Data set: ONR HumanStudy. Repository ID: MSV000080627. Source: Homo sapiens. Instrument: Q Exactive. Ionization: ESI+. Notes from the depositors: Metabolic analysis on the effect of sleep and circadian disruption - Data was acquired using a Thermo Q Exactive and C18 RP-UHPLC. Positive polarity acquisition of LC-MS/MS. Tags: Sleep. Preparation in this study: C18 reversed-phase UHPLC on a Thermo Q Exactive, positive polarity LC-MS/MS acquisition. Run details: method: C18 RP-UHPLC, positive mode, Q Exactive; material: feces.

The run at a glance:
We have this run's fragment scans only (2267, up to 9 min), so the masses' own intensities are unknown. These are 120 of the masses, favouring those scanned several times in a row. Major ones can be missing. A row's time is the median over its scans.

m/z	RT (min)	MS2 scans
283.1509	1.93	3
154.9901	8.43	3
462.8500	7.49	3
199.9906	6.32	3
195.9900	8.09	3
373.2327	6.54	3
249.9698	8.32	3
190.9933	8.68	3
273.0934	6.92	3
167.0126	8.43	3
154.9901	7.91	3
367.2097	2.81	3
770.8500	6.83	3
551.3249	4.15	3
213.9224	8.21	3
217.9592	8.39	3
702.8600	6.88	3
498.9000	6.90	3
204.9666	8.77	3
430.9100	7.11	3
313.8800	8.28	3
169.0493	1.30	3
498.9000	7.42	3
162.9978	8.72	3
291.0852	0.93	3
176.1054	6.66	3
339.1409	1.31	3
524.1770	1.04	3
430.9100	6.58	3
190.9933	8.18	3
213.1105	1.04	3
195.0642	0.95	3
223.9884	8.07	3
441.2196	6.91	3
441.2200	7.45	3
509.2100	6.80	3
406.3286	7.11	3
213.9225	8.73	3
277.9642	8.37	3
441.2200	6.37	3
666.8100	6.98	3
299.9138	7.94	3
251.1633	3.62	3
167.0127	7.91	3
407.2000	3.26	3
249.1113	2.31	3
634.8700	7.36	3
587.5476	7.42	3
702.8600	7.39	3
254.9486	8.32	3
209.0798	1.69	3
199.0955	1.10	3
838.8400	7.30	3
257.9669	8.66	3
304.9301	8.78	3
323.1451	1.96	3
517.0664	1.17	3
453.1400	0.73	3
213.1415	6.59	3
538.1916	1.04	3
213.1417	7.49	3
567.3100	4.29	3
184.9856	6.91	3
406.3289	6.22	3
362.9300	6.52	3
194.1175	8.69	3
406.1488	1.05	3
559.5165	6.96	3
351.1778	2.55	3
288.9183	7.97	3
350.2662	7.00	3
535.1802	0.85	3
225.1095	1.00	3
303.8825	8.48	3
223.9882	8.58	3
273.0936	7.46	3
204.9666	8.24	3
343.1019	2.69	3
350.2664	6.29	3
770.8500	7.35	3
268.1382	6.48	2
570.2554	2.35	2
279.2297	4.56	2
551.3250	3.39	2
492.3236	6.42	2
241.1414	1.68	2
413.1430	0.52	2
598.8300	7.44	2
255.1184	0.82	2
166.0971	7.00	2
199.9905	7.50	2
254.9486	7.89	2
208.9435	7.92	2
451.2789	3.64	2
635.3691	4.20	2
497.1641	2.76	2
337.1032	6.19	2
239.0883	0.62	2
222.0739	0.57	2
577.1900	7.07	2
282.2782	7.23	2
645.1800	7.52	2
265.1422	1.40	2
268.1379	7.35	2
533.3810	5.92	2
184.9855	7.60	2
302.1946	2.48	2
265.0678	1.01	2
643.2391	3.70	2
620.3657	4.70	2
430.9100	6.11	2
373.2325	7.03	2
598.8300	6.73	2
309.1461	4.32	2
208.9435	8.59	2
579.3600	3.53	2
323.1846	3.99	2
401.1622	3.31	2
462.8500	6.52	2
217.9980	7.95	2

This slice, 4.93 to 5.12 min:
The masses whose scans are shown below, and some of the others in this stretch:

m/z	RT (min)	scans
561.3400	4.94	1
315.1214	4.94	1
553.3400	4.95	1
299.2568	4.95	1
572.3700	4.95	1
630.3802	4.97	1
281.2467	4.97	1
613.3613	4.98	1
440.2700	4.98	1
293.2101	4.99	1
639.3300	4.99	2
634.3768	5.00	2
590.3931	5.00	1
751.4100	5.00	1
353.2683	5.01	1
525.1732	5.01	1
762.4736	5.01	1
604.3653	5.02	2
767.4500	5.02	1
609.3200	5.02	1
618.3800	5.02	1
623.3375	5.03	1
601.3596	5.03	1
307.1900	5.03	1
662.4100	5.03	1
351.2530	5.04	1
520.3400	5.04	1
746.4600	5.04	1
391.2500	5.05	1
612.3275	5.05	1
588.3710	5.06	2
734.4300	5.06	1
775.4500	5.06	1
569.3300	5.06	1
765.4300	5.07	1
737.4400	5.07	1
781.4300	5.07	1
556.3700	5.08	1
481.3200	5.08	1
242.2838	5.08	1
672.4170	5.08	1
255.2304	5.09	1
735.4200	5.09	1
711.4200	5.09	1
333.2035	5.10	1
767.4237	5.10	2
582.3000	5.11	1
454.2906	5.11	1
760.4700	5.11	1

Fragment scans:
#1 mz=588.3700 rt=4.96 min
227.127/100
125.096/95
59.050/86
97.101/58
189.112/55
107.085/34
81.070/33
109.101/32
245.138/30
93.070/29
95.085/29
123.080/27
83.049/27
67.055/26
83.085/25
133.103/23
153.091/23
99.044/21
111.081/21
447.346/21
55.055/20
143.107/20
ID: Tentative composition C30H54NO10+. This scan alone may not settle the call.

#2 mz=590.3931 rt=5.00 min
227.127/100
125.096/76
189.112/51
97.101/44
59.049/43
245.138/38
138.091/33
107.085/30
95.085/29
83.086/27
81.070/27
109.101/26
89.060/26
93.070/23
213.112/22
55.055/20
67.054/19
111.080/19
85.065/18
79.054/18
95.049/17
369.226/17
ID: Fragments with one fitting formula: 107.085 C8H11+, 97.101 C7H13+, 95.085 C7H11+, 83.086 C6H11+, 59.049 C3H7O+.

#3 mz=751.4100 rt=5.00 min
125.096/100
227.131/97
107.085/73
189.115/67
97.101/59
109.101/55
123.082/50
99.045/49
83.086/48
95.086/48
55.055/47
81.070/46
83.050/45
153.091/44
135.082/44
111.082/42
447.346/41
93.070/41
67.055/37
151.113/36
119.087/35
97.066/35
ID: Fragments with one fitting formula: 109.101 C8H13+, 107.085 C8H11+, 99.045 C5H7O2+, 97.101 C7H13+, 83.086 C6H11+.

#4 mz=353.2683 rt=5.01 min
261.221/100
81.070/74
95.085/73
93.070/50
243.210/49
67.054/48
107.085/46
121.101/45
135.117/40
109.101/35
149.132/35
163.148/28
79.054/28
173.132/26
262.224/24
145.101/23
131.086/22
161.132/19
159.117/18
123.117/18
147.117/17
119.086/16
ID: Peaks explained: 261.221 C18H29O+, 95.085 C7H11+, 93.070 C7H9+, 81.070 C6H9+. A weak lead: MG 18:3, C21H36O4, [M+H]+.

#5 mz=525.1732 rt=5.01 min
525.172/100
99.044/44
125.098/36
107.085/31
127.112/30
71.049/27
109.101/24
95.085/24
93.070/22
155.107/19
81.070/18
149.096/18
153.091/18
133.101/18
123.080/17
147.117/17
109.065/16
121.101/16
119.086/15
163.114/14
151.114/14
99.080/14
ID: Fragments with one fitting formula: 109.101 C8H13+, 107.085 C8H11+, 95.085 C7H11+, 93.070 C7H9+, 81.070 C6H9+.

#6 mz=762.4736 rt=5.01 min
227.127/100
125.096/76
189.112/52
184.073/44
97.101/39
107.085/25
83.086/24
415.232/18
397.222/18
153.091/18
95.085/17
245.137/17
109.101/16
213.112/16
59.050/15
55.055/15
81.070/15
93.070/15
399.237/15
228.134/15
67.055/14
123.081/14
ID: Fragments with one fitting formula: 109.101 C8H13+, 107.085 C8H11+, 97.101 C7H13+, 95.085 C7H11+, 83.086 C6H11+.

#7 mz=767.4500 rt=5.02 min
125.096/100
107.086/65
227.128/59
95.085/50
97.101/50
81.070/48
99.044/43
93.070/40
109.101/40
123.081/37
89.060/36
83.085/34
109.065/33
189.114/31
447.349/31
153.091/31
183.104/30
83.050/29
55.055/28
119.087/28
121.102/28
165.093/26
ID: Tentative composition C39H68NaO13+. Another ion of the same compound would help confirm this.

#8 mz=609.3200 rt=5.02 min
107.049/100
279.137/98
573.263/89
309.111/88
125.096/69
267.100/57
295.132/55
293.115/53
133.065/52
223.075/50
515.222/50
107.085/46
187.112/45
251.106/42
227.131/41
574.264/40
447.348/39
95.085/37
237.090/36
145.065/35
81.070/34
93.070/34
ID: Tentative composition C30H50NaO11+. Another ion of the same compound would help confirm this.

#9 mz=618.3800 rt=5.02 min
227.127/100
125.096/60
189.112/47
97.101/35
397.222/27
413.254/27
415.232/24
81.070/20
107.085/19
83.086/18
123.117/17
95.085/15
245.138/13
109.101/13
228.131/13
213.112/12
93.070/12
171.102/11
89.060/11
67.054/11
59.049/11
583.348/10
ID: Peaks explained: 415.232 C21H35O8+, 413.254 C22H37O7+, 397.222 C21H33O7+, 227.127 C12H19O4+, 189.112 C9H17O4+, 97.101 C7H13+. Tentative composition C31H56NO11+.

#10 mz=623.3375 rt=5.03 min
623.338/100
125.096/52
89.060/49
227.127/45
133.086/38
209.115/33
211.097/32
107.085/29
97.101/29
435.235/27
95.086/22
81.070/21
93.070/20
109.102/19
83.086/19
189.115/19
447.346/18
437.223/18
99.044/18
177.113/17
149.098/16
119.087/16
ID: C31H52NaO11+; most likely C31H52O11 as [M+Na]+. No structure assigned. This scan alone may not settle the call.

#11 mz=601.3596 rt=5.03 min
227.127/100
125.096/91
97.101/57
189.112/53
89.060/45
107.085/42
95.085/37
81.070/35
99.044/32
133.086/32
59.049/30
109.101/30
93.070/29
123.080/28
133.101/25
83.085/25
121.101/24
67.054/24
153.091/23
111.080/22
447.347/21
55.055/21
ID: Comes out with scan 10, and the two masses fit one molecule, C31H52O11, as [M+Na]+ there and [M+H]+ here. So this ion is probably C31H53O11+.

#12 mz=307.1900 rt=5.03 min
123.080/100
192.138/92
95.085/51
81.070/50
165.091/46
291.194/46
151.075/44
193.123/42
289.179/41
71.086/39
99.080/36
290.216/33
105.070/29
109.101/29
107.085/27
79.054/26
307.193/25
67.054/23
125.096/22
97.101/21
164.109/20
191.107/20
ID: Precursor loses H2O to 289.179. Ion formula C18H27O4+; adduct and structure open. This scan alone may not settle the call.

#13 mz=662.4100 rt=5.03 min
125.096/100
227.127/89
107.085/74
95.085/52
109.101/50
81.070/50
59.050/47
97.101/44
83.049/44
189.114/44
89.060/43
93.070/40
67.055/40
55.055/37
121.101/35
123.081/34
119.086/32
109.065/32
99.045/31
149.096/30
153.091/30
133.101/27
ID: Assigned product ions: 227.127 C12H19O4+, 109.101 C8H13+, 107.085 C8H11+, 95.085 C7H11+. Tentative composition C33H60NO12+.

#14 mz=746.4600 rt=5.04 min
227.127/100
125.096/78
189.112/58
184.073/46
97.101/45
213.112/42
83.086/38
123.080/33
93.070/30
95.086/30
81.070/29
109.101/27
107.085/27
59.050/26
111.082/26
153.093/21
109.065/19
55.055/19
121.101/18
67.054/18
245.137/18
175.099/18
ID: Fragments with one fitting formula: 97.101 C7H13+, 95.086 C7H11+, 93.070 C7H9+, 83.086 C6H11+, 81.070 C6H9+.

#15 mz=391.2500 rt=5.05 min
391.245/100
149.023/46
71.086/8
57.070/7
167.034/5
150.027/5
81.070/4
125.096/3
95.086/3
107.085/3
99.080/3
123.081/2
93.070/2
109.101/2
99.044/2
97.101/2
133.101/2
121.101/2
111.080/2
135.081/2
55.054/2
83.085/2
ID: Fragments with one fitting formula: 107.085 C8H11+, 95.086 C7H11+, 81.070 C6H9+, 71.086 C5H11+, 57.070 C4H9+. Ranked ion formulas (unconfirmed): C20H39O5S+, score 0.23; C23H35O5+, score 0.16. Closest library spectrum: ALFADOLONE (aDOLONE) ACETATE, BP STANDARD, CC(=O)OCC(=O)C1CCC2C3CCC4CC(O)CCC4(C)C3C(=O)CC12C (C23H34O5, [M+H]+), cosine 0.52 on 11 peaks; too weak to name it.

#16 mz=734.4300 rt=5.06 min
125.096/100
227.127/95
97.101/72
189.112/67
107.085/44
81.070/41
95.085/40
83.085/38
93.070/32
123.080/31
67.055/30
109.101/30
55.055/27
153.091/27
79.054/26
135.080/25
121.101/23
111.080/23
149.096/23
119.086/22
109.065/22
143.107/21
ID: Fragments with one fitting formula: 107.085 C8H11+, 97.101 C7H13+, 95.085 C7H11+, 83.085 C6H11+, 81.070 C6H9+. Ranked ion formulas (unconfirmed): C36H64NO14+, score 0.15.

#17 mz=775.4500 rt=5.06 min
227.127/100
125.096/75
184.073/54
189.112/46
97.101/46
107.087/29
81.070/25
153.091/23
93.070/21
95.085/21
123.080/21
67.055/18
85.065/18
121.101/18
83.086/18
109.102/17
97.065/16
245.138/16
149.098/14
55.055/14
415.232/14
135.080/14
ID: Fragments with one fitting formula: 107.087 C8H11+, 97.101 C7H13+, 95.085 C7H11+, 93.070 C7H9+, 81.070 C6H9+.

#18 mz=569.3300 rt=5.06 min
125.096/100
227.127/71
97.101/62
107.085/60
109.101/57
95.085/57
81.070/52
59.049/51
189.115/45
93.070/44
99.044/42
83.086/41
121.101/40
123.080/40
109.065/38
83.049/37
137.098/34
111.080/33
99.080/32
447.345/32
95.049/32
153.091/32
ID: Fragments with one fitting formula: 109.101 C8H13+, 107.085 C8H11+, 97.101 C7H13+, 95.085 C7H11+, 81.070 C6H9+. Ranked ion formulas (unconfirmed): C30H49O10+, score 0.32.

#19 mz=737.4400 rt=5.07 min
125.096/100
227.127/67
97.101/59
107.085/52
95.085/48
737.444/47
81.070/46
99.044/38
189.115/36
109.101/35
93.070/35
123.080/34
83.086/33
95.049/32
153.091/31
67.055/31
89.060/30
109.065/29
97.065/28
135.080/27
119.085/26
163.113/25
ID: Tentative composition C40H65O12+. This scan alone may not settle the call.

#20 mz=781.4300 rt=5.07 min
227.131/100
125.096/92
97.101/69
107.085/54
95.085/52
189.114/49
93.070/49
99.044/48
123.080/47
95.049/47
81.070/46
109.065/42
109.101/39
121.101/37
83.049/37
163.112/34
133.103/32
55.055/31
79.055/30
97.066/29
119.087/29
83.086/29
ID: Tentative composition C39H66NaO14+. Another ion of the same compound would help confirm this.

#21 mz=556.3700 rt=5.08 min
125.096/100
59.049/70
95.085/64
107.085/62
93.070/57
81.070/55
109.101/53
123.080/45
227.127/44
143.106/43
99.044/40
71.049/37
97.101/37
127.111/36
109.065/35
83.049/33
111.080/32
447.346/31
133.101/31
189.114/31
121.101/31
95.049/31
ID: Tentative composition C27H50N5O7+. The call may need more than this one scan.

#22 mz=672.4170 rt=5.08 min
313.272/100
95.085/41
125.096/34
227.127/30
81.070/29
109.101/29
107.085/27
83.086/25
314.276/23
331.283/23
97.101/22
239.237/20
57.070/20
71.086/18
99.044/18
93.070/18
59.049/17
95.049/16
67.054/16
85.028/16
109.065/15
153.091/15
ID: Assigned ions: 313.272 C19H37O3+, 227.127 C12H19O4+, 95.085 C7H11+, 81.070 C6H9+. Tentative composition C31H62NO14+.

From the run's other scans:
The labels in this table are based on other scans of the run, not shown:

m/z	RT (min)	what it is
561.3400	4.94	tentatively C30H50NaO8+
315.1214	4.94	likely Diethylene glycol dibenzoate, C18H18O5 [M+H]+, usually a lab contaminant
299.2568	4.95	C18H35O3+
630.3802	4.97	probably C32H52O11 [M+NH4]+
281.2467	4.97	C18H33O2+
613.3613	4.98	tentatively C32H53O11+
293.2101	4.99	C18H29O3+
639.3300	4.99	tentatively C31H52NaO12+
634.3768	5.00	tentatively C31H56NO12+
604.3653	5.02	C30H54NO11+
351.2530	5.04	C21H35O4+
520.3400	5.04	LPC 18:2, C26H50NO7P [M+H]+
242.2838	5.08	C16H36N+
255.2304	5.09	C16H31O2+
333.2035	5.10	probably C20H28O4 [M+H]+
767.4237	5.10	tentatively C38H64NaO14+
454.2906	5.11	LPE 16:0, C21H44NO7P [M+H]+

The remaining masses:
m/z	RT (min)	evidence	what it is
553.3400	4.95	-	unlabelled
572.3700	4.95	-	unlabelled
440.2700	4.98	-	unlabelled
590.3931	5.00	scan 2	unlabelled
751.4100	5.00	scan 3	unlabelled
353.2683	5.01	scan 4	tentatively MG 18:3, C21H36O4 [M+H]+
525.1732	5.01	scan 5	unlabelled
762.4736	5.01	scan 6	unlabelled
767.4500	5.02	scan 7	tentatively C39H68NaO13+
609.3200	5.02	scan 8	tentatively C30H50NaO11+
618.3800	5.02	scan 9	tentatively C31H56NO11+
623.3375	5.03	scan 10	probably C31H52O11 [M+Na]+
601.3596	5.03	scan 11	tentatively C31H53O11+
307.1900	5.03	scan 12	probably C18H27O4+
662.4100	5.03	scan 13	tentatively C33H60NO12+
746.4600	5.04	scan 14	unlabelled
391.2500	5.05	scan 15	unlabelled
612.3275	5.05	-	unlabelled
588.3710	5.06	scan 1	tentatively C30H54NO10+
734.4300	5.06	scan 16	unlabelled
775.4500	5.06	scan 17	unlabelled
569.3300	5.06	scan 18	unlabelled
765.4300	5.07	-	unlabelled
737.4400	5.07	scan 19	tentatively C40H65O12+
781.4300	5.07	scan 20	tentatively C39H66NaO14+
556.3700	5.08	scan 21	tentatively C27H50N5O7+
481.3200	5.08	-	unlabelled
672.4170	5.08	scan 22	tentatively C31H62NO14+
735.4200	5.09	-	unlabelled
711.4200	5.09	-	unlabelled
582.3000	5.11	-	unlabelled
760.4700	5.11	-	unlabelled